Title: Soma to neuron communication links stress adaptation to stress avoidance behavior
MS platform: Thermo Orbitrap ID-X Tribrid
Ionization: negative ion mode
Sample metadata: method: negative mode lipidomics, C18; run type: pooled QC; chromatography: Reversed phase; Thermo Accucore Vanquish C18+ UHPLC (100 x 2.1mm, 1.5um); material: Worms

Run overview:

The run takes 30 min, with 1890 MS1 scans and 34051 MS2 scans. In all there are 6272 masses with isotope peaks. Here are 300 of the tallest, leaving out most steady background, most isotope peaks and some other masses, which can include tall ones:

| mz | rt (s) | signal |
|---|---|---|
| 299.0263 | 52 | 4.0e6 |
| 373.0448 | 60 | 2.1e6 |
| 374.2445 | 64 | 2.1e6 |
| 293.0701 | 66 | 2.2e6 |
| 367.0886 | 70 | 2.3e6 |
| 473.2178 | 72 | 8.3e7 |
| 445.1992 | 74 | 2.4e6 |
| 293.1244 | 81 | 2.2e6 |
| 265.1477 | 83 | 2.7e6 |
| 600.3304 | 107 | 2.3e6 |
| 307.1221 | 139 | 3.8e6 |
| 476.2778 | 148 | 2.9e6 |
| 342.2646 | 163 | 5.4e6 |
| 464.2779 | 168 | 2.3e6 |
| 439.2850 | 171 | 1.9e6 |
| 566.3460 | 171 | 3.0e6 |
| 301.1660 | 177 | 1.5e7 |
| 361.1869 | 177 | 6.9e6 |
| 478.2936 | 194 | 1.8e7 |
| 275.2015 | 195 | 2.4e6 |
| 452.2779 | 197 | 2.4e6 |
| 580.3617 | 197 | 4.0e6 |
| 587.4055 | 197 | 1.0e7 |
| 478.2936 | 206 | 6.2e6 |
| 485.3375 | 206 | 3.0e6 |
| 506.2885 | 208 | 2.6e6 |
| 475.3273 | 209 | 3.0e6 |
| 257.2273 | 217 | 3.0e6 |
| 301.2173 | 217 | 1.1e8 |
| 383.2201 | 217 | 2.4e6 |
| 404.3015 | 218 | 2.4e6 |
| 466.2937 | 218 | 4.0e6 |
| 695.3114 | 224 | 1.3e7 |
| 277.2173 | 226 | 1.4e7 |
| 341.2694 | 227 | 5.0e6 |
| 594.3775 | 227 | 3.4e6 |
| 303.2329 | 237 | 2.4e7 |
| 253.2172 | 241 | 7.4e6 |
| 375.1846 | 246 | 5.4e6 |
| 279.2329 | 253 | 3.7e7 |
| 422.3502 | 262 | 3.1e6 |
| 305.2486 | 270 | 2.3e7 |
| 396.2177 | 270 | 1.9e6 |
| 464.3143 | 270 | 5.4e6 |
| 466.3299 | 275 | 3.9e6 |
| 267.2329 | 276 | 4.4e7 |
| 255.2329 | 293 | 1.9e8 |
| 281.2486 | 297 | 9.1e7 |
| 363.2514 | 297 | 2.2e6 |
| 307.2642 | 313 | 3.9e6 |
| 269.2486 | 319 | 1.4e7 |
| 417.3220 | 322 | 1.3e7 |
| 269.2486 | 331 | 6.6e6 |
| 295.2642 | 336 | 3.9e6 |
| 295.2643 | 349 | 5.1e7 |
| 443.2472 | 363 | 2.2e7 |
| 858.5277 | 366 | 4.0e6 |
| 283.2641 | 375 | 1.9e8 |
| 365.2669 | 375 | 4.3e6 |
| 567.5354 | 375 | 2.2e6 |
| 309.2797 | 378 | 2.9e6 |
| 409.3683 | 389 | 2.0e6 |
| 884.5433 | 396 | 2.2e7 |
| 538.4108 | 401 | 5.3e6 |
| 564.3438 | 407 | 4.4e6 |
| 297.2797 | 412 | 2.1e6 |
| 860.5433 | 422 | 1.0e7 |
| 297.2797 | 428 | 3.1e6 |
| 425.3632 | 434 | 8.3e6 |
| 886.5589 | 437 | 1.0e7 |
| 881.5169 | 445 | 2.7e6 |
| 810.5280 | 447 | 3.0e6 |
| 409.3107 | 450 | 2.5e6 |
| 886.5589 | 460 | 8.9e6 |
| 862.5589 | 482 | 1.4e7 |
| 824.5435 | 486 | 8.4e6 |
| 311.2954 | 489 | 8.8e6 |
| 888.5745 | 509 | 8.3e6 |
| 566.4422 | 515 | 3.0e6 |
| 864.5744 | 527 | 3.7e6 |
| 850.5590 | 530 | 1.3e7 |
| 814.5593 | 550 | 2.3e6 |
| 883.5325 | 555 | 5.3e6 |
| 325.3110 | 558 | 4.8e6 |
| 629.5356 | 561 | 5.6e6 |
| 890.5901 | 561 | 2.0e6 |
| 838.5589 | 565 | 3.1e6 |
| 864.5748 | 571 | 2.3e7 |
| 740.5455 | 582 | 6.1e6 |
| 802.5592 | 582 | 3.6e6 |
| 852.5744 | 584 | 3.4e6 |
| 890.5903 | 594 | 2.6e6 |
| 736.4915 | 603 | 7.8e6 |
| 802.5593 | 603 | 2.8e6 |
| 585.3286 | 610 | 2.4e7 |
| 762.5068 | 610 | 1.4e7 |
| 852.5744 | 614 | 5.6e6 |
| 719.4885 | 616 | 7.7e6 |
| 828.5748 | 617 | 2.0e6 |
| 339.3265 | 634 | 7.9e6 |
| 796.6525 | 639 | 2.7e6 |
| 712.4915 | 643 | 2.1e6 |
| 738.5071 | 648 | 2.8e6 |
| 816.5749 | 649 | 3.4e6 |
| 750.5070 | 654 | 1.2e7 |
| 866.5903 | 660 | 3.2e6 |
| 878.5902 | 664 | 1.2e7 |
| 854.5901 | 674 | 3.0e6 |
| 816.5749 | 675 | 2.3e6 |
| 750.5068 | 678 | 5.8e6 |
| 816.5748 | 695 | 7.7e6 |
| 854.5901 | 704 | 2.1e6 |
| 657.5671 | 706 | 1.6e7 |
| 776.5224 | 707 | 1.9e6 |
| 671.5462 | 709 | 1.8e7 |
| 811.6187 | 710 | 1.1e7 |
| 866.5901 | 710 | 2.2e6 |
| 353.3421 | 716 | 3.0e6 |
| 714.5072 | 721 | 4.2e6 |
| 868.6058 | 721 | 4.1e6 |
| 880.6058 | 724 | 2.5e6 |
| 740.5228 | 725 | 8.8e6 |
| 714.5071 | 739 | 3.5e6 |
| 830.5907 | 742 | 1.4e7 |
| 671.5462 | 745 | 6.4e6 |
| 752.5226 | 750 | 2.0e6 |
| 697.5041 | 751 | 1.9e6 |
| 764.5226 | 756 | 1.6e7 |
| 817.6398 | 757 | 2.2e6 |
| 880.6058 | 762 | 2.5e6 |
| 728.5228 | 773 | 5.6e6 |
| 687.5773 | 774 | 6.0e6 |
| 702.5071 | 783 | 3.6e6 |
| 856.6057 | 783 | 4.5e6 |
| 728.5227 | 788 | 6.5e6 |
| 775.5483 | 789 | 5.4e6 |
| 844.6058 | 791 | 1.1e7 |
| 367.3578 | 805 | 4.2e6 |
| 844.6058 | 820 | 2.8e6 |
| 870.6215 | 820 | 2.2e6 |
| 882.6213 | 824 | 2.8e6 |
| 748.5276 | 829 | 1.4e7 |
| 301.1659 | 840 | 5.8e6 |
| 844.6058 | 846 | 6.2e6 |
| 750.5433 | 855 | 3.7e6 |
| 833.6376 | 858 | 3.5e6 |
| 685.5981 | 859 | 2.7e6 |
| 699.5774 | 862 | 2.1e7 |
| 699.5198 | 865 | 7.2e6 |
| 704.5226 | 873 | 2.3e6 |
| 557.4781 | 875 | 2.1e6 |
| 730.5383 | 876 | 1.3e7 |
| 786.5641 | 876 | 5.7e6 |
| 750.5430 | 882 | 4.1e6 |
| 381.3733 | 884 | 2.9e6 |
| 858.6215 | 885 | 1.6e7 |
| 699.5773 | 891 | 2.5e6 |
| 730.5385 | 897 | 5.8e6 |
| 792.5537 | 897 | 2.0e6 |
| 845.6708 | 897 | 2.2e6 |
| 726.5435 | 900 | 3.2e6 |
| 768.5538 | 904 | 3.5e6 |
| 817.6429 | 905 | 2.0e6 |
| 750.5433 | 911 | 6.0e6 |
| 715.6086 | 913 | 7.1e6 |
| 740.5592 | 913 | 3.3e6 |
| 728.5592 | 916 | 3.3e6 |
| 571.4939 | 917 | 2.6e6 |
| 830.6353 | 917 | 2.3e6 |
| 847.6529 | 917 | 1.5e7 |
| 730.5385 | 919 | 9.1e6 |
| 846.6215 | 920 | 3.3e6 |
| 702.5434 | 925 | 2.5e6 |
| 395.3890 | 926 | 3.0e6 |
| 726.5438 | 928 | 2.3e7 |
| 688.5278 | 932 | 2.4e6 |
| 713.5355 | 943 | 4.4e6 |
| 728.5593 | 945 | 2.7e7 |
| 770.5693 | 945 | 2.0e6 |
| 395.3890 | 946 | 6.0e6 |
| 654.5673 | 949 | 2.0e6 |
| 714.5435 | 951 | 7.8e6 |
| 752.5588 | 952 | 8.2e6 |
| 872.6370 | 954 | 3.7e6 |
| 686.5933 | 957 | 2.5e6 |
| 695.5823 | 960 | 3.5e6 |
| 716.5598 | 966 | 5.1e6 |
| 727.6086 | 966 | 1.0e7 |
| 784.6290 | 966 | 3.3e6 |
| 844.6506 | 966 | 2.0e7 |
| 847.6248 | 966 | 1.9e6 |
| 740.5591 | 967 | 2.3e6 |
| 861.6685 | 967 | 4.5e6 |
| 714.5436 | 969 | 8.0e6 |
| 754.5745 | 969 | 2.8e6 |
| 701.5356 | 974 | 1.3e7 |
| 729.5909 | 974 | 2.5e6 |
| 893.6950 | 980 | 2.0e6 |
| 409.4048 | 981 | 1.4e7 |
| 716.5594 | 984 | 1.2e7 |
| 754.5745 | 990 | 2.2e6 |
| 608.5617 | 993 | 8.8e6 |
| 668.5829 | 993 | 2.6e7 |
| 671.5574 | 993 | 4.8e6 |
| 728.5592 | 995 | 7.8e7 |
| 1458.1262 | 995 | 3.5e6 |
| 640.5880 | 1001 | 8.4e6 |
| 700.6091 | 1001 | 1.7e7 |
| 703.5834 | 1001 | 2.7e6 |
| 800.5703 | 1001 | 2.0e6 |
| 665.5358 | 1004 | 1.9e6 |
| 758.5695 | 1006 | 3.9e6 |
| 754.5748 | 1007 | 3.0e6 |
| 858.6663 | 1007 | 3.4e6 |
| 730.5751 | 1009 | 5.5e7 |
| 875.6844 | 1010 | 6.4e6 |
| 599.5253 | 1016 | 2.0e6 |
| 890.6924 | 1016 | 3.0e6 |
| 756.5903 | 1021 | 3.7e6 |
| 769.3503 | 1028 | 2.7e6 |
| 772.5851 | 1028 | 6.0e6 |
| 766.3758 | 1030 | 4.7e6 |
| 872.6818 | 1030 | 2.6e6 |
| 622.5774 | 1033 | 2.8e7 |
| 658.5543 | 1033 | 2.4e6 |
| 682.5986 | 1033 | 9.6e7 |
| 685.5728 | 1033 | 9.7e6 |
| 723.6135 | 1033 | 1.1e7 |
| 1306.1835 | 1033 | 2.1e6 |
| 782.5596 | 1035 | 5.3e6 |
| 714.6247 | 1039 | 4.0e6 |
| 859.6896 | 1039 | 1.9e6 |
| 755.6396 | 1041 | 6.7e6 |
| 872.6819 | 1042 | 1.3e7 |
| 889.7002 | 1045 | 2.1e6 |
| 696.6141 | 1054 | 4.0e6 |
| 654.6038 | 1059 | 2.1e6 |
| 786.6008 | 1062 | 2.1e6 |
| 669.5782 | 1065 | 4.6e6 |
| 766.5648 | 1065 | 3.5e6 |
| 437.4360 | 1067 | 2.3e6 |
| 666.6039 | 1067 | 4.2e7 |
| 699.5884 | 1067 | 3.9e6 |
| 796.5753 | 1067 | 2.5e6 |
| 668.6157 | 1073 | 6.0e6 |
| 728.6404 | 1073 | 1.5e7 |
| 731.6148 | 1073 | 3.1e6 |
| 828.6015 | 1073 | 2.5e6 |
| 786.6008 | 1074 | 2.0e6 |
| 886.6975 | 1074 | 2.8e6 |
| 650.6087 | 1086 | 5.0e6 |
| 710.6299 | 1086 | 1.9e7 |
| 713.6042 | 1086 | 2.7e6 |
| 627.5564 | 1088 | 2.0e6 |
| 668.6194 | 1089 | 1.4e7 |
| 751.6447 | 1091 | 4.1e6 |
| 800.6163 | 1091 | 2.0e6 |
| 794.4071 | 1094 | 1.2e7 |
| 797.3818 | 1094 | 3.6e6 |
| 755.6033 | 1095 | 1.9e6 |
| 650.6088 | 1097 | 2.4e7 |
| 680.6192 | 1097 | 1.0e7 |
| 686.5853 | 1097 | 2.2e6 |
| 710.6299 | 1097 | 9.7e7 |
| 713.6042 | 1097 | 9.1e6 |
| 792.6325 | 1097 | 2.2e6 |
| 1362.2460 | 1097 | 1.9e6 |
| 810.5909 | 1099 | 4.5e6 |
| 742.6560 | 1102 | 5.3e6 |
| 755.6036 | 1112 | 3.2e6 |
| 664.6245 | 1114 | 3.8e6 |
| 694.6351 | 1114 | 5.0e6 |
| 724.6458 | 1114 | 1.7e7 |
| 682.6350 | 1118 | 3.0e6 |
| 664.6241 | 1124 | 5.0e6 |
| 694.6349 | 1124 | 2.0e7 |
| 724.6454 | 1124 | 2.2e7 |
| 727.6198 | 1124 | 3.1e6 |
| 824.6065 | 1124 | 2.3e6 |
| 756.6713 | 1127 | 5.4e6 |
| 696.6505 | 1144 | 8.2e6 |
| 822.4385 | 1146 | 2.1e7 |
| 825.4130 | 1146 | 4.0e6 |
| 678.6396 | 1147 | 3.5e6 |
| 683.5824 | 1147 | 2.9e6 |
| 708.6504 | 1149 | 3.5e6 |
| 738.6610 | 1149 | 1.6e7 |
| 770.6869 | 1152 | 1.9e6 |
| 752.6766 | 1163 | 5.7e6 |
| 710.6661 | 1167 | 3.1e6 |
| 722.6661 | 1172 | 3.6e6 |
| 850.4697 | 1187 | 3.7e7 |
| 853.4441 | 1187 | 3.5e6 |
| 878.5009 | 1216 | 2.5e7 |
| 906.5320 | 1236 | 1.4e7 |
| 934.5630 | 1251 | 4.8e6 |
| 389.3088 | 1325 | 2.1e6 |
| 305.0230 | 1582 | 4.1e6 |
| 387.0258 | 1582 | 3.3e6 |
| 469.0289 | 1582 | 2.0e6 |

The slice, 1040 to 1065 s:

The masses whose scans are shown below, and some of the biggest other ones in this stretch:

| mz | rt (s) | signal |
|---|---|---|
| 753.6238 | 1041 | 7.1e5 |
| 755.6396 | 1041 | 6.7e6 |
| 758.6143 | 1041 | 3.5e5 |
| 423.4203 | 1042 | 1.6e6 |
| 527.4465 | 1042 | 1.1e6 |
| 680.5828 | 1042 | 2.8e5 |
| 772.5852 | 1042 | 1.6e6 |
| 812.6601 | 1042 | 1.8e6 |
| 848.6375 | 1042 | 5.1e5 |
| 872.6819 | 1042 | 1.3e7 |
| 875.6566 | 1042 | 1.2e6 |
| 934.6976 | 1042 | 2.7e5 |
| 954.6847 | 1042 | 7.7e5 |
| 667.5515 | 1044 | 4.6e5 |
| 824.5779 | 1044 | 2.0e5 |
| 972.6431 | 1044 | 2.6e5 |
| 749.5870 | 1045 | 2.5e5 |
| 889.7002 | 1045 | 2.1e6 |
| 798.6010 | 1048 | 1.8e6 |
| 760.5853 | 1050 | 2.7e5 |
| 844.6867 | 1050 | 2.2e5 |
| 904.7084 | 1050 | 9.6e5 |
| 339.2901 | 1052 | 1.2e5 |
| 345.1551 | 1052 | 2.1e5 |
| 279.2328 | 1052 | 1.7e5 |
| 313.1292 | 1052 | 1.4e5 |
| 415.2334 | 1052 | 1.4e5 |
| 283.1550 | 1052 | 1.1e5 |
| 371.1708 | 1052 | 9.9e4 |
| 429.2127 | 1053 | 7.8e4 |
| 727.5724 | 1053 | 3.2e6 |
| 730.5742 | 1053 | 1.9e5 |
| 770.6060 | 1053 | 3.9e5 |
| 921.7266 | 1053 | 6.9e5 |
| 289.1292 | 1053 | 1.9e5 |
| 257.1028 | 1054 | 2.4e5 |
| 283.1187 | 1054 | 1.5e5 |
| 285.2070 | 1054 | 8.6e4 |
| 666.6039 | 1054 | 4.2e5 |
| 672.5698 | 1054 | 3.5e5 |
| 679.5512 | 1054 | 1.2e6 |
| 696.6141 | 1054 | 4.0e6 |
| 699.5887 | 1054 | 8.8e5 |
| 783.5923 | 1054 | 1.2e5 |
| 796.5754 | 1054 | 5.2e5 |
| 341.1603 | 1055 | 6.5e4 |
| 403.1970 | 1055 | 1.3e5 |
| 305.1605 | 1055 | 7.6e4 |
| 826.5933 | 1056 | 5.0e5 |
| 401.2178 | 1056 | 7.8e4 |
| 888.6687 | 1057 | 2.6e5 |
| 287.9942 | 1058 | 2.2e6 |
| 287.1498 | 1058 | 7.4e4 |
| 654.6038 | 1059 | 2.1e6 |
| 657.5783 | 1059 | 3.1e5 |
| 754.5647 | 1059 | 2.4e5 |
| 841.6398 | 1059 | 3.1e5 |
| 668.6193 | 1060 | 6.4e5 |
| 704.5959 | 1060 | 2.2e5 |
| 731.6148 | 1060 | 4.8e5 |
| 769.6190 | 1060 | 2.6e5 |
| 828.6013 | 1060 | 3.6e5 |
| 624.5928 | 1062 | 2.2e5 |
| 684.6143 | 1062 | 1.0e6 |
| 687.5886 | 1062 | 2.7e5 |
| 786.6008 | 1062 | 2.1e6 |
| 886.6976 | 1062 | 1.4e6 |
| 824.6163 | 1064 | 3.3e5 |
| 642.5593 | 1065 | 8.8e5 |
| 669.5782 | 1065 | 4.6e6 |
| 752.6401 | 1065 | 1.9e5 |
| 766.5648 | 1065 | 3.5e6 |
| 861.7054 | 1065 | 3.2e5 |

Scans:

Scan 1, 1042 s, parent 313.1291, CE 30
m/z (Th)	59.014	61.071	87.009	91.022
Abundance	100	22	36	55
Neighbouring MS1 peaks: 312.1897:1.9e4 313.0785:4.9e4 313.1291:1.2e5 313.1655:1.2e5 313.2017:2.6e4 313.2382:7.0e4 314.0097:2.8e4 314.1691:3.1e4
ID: The ion is C15H21O7-. This ion alone may not settle the call. Estimated probability 0.91.
Peak formulas, by exact mass: 59.014 C2H3O2- | 87.009 C3H3O3-

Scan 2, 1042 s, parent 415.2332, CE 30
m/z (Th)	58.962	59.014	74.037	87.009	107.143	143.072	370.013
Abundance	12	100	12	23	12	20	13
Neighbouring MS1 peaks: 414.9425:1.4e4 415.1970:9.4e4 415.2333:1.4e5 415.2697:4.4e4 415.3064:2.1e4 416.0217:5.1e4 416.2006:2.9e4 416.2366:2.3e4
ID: The ion is C21H35O8-. Estimated probability 0.98.
Peak formulas, by exact mass: 59.014 C2H3O2- | 87.009 C3H3O3- | 143.072 C7H11O3-

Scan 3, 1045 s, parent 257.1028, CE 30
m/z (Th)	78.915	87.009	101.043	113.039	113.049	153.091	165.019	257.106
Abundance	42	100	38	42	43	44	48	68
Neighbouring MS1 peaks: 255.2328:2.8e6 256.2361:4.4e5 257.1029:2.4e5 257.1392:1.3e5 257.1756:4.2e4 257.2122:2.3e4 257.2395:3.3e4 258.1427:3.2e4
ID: The ion is C12H17O6-. A better scan would help confirm this. Estimated probability 0.96.
Peak formulas, by exact mass: 87.009 C3H3O3- | 113.039 C9H5- | 153.091 C9H13O2- | 257.106 C12H17O6- precursor

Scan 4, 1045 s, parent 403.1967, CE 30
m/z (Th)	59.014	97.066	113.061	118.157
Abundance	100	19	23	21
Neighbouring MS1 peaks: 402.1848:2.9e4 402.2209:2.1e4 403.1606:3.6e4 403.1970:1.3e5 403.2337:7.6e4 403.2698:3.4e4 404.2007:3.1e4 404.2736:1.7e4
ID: The ion is C19H31O9-. Estimated probability 0.99.
Peak formulas, by exact mass: 59.014 C2H3O2- | 97.066 C6H9O- | 113.061 C6H9O2-

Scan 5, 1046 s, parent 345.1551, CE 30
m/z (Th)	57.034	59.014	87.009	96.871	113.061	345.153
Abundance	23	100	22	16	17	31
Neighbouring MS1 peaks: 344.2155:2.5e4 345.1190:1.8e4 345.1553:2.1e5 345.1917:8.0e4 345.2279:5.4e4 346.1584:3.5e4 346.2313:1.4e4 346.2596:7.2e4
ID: The ion is C16H25O8-. Estimated probability 0.97.
Peak formulas, by exact mass: 57.034 C3H5O- | 59.014 C2H3O2- | 87.009 C3H3O3- | 113.061 C6H9O2- | 345.153 C16H25O8- precursor

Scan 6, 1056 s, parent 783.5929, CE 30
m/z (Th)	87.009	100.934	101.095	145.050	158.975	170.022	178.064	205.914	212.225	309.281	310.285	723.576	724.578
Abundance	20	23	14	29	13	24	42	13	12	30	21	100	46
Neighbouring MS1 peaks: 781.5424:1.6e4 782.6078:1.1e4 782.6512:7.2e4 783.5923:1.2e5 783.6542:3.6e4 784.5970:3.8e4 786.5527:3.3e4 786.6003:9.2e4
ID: Unknown.

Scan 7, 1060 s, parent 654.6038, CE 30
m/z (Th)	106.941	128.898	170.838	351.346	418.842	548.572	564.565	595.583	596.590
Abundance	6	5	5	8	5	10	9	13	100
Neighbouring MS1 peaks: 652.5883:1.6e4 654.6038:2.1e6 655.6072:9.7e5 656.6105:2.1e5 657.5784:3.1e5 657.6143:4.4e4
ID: Likely inorganic or metal-containing ion. Estimated probability 0.80.

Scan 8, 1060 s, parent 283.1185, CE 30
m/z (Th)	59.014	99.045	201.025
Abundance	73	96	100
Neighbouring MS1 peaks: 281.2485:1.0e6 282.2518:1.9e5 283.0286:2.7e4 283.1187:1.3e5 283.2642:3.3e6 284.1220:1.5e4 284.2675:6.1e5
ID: Best ion formula, uncertain: C14H19O6-. A better scan would help confirm this. Estimated probability 0.83. The spectrum may be mixed.
Peak formulas, by exact mass: 59.014 C2H3O2- | 99.045 C5H7O2-

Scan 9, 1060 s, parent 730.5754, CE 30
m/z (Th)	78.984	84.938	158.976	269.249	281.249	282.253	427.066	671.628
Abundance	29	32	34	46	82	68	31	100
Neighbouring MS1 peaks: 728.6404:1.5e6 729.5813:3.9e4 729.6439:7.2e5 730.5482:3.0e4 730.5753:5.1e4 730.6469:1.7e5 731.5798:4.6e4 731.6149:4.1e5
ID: Best ion formula, uncertain: C41H81NO7P-. A better scan would help confirm this. Some main peaks are unassigned, so the spectrum may be mixed. The spectrum may be mixed.

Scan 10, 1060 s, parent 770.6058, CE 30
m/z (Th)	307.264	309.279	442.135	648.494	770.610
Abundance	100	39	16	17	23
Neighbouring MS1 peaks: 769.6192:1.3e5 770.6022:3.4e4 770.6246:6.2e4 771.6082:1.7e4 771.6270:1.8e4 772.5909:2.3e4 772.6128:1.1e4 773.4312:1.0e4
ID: Best ion formula, uncertain: C44H85NO7P-. The spectrum may be mixed.
Peak formulas, by exact mass: 307.264 C20H35O2- | 770.610 C44H85NO7P- precursor

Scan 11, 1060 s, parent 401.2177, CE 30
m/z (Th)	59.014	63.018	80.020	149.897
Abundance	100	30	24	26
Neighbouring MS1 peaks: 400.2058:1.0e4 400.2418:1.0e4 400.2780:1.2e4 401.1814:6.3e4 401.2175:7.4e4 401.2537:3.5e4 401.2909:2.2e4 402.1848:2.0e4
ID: Best ion formula, uncertain: C20H33O8-. Estimated probability 0.89. The spectrum may be mixed.
Peak formulas, by exact mass: 59.014 C2H3O2-

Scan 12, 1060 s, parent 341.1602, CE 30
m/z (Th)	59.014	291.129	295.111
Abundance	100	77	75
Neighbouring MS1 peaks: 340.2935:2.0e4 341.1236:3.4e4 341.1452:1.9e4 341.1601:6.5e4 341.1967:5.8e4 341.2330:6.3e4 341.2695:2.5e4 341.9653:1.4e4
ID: Best ion formula, uncertain: C17H25O7-. The spectrum may be mixed.

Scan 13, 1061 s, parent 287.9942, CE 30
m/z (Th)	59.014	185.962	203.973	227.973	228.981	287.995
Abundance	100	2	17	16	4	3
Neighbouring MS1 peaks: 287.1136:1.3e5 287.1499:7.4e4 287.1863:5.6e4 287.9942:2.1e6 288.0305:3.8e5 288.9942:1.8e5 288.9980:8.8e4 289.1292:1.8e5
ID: Formula candidates: C8H8N3O5P2-, score 0.55; C6H11NO8PS-, score 0.14. Top candidate: [M-H]- of C8H9N3O5P2. If C8H8N3O5P2-: fragment formulas: 227.973 C6H4N3O3P2-, 203.973 C4H4N3O3P2-, 59.014 C2H3O2-. Neutral losses: C2H4O2 to 227.973.

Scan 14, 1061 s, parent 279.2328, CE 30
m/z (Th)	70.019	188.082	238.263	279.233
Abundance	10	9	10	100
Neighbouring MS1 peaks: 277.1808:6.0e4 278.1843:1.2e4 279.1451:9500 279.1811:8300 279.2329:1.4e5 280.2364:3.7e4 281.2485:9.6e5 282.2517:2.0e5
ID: The ion is C18H31O2-. Possibly formed in the source.

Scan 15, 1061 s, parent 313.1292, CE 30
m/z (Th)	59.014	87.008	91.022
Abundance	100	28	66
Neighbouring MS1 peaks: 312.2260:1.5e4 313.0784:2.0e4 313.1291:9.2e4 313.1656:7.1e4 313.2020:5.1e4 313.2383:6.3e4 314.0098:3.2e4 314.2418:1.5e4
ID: Best ion formula, uncertain: C15H21O7-. This ion alone may not settle the call. Estimated probability 0.80. The spectrum may be mixed.
Peak formulas, by exact mass: 59.014 C2H3O2- | 87.008 C3H3O3-

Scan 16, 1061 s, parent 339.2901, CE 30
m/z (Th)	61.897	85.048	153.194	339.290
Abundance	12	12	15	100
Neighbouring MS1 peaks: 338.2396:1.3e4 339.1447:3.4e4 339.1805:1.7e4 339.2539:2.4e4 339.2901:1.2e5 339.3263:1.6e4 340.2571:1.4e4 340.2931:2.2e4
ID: Best ion formula, uncertain: C21H39O3-.

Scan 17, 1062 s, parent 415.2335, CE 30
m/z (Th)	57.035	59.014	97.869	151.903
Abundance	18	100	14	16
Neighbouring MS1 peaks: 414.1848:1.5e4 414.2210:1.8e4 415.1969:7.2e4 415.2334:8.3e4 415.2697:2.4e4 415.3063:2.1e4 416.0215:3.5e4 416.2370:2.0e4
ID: The ion is C21H35O8-. A better scan would help confirm this. Estimated probability 0.96. The spectrum may be mixed.
Peak formulas, by exact mass: 57.035 C3H5O- | 59.014 C2H3O2-

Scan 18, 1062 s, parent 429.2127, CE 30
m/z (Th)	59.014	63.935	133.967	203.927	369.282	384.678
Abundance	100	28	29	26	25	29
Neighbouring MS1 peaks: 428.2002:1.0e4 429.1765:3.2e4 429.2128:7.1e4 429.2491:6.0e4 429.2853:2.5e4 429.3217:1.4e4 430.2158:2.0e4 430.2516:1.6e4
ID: Best ion formula, uncertain: C21H33O9-. A better scan would help confirm this. Some main peaks are unassigned, so the spectrum may be mixed. The spectrum may be mixed.

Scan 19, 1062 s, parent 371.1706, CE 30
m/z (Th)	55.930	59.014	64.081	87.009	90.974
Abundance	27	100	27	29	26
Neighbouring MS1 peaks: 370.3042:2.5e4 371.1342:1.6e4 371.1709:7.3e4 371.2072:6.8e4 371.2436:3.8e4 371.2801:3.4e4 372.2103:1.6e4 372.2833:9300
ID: Best ion formula, uncertain: C18H27O8-. Estimated probability 0.72. The spectrum may be mixed.
Peak formulas, by exact mass: 59.014 C2H3O2- | 87.009 C3H3O3-

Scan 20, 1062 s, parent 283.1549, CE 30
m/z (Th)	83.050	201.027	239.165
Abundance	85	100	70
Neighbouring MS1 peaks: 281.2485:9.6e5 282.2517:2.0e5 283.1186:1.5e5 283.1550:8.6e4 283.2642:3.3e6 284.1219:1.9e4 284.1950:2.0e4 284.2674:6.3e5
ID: Best ion formula, uncertain: C15H23O5-. Estimated probability 0.85. The spectrum may be mixed.
Peak formulas, by exact mass: 83.050 C5H7O- | 239.165 C14H23O3-

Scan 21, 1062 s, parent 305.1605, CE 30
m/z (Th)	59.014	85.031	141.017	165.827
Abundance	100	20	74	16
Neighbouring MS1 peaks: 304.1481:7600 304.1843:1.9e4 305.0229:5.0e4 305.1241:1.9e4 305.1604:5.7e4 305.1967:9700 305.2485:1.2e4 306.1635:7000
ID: The ion is C14H25O7-. This ion alone may not settle the call. The spectrum may be mixed.

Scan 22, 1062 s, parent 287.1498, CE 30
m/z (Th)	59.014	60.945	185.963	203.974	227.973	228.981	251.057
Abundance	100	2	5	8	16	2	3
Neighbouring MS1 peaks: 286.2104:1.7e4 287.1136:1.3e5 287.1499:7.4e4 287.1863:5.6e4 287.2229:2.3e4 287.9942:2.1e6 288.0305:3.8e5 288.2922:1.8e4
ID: Best ion formula, uncertain: C14H23O6-. Estimated probability 0.57. The spectrum may be mixed.
Peak formulas, by exact mass: 59.014 C2H3O2-

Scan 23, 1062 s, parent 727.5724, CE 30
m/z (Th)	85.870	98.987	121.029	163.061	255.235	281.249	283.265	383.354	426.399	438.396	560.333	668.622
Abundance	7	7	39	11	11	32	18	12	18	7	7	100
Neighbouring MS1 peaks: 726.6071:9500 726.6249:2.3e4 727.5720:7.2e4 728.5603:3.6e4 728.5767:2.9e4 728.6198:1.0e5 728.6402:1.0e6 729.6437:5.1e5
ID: Unassigned.

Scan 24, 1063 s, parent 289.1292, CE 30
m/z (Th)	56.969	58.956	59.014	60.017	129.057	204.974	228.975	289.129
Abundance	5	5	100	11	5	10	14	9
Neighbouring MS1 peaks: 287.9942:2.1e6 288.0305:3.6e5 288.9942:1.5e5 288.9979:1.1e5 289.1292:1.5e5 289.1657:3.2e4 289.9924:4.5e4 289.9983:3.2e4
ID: Best ion formula, uncertain: C13H21O7-. A better scan would help confirm this. Estimated probability 0.79. The spectrum may be mixed.
Peak formulas, by exact mass: 59.014 C2H3O2- | 129.057 C6H9O3- | 289.129 C13H21O7- precursor

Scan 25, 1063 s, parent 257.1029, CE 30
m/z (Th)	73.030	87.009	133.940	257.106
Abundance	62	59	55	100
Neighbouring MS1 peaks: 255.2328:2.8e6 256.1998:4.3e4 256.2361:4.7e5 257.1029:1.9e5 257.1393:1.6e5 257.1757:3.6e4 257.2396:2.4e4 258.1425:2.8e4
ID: Best ion formula, uncertain: C12H17O6-. Estimated probability 0.60. The spectrum may be mixed.
Peak formulas, by exact mass: 73.030 C3H5O2- | 87.009 C3H3O3- | 257.106 C12H17O6- precursor

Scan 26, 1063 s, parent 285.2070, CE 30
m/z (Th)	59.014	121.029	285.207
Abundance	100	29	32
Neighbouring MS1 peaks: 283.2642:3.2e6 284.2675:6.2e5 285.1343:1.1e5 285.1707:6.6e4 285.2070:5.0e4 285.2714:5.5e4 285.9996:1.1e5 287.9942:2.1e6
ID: Best ion formula, uncertain: C16H29O4-. Estimated probability 0.78. The spectrum may be mixed.
Peak formulas, by exact mass: 59.014 C2H3O2- | 121.029 C7H5O2- | 285.207 C16H29O4- precursor

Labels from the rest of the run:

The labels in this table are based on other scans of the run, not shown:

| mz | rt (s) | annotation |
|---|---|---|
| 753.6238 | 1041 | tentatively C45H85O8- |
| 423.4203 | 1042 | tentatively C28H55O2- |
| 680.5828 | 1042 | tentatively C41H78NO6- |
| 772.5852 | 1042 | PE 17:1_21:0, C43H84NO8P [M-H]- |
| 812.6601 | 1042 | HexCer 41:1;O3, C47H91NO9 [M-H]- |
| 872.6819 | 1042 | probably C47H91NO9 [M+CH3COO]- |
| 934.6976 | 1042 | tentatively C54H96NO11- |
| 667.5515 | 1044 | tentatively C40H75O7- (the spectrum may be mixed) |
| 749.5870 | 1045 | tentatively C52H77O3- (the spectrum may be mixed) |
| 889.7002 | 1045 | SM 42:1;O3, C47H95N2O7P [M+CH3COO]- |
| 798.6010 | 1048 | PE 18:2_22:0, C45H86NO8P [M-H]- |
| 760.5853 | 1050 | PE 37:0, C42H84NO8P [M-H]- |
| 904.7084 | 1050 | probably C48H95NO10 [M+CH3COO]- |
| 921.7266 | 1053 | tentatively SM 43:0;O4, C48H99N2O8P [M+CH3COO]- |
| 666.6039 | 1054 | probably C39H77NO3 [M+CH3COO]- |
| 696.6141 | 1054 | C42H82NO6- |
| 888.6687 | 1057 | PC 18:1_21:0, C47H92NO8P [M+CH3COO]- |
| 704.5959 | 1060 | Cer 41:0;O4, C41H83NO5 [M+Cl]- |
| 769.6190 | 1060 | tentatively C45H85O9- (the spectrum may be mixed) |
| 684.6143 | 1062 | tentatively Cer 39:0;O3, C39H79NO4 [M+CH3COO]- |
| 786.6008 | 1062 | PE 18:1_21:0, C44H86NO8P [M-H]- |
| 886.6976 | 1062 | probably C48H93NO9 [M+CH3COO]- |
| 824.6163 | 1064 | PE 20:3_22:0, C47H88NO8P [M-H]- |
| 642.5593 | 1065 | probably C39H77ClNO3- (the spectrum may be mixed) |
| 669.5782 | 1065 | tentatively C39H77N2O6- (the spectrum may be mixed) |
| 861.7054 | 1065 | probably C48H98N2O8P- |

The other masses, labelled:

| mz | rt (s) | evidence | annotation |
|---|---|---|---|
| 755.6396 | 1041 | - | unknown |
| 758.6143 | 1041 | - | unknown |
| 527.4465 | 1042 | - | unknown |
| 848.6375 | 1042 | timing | probably [M+Cl]- of the molecule that gives 812.6601 (HexCer 41:1;O3) |
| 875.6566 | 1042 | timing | probably [M+NO3]- of the molecule that gives 812.6601 (HexCer 41:1;O3) |
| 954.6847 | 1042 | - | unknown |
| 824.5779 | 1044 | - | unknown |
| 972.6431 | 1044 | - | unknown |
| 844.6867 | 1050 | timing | probably [M-H]- of the molecule that gives 904.7084 (C48H95NO10) |
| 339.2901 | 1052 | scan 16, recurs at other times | tentatively C21H39O3- (perhaps background, or a peak's tail) |
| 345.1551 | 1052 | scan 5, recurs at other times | C16H25O8- (perhaps background, or a peak's tail) |
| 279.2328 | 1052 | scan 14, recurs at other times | probably C18H31O2- (perhaps background, or a peak's tail) |
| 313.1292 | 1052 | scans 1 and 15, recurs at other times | probably C15H21O7- (perhaps background, or a peak's tail) |
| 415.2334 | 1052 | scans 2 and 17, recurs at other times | C21H35O8- (perhaps background, or a peak's tail) |
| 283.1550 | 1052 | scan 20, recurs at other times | tentatively C15H23O5- (the spectrum may be mixed) (perhaps background, or a peak's tail) |
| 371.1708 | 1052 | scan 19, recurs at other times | tentatively C18H27O8- (the spectrum may be mixed) (perhaps background, or a peak's tail) |
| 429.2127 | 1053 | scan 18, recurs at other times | tentatively C21H33O9- (the spectrum may be mixed) (perhaps background, or a peak's tail) |
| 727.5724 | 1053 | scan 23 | unknown |
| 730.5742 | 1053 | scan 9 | tentatively C41H81NO7P- (the spectrum may be mixed) |
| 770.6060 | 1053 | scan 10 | tentatively C44H85NO7P- (the spectrum may be mixed) |
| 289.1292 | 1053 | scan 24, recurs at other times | tentatively C13H21O7- (the spectrum may be mixed) (perhaps background, or a peak's tail) |
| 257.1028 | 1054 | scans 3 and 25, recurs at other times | probably C12H17O6- (perhaps background, or a peak's tail) |
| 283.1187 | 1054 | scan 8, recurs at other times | tentatively C14H19O6- (the spectrum may be mixed) (perhaps background, or a peak's tail) |
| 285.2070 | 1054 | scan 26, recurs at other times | tentatively C16H29O4- (the spectrum may be mixed) (perhaps background, or a peak's tail) |
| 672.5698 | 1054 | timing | probably [M+Cl]- of the molecule that gives 696.6141 (C40H79NO4) |
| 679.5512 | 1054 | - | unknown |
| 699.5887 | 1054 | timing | probably [M+NO3]- of the molecule that gives 696.6141 (C40H79NO4) |
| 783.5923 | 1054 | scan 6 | unknown |
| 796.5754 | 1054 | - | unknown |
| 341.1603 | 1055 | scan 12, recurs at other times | tentatively C17H25O7- (the spectrum may be mixed) (perhaps background, or a peak's tail) |
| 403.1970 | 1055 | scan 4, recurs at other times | C19H31O9- (perhaps background, or a peak's tail) |
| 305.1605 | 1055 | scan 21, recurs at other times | probably C14H25O7- (the spectrum may be mixed) (perhaps background, or a peak's tail) |
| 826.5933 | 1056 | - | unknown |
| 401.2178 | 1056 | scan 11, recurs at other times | tentatively C20H33O8- (the spectrum may be mixed) (perhaps background, or a peak's tail) |
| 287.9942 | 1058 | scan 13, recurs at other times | unknown (perhaps background, or a peak's tail) |
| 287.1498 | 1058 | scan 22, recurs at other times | tentatively C14H23O6- (the spectrum may be mixed) (perhaps background, or a peak's tail) |
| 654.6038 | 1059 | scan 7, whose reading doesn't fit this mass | unknown |
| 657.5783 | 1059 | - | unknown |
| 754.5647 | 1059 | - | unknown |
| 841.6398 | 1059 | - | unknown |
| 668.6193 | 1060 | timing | probably [M-H]- of the molecule that gives 704.5959 (Cer 41:0;O4) |
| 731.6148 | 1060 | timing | probably [M+NO3]- of the molecule that gives 704.5959 (Cer 41:0;O4) |
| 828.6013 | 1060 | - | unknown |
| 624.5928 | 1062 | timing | probably [M-H]- of the molecule that gives 684.6143 (tentatively Cer 39:0;O3) |
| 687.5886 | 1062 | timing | probably [M+NO3]- of the molecule that gives 684.6143 (tentatively Cer 39:0;O3) |
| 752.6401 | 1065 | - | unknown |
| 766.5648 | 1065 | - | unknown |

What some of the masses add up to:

- At 1042 s, 3 masses probably come from one molecule, HexCer 41:1;O3 (C47H91NO9): 812.6601 [M-H]-, 848.6375 [M+Cl]- and 875.6566 [M+NO3]-.
- At 1050 s, 2 masses probably come from one molecule, C48H95NO10: 904.7084 [M+CH3COO]- and 844.6867 [M-H]-.
- At 1054 s, 3 masses probably come from one molecule, C40H79NO4: 696.6141 [M+CH3COO]-, 672.5698 [M+Cl]- and 699.5887 [M+NO3]-.
- At 1060 s, 3 masses probably come from one molecule, Cer 41:0;O4 (C41H83NO5): 704.5959 [M+Cl]-, 668.6193 [M-H]- and 731.6148 [M+NO3]-.
- At 1062 s, 3 masses probably come from one molecule, tentatively Cer 39:0;O3 (C39H79NO4): 684.6143 [M+CH3COO]-, 624.5928 [M-H]- and 687.5886 [M+NO3]-.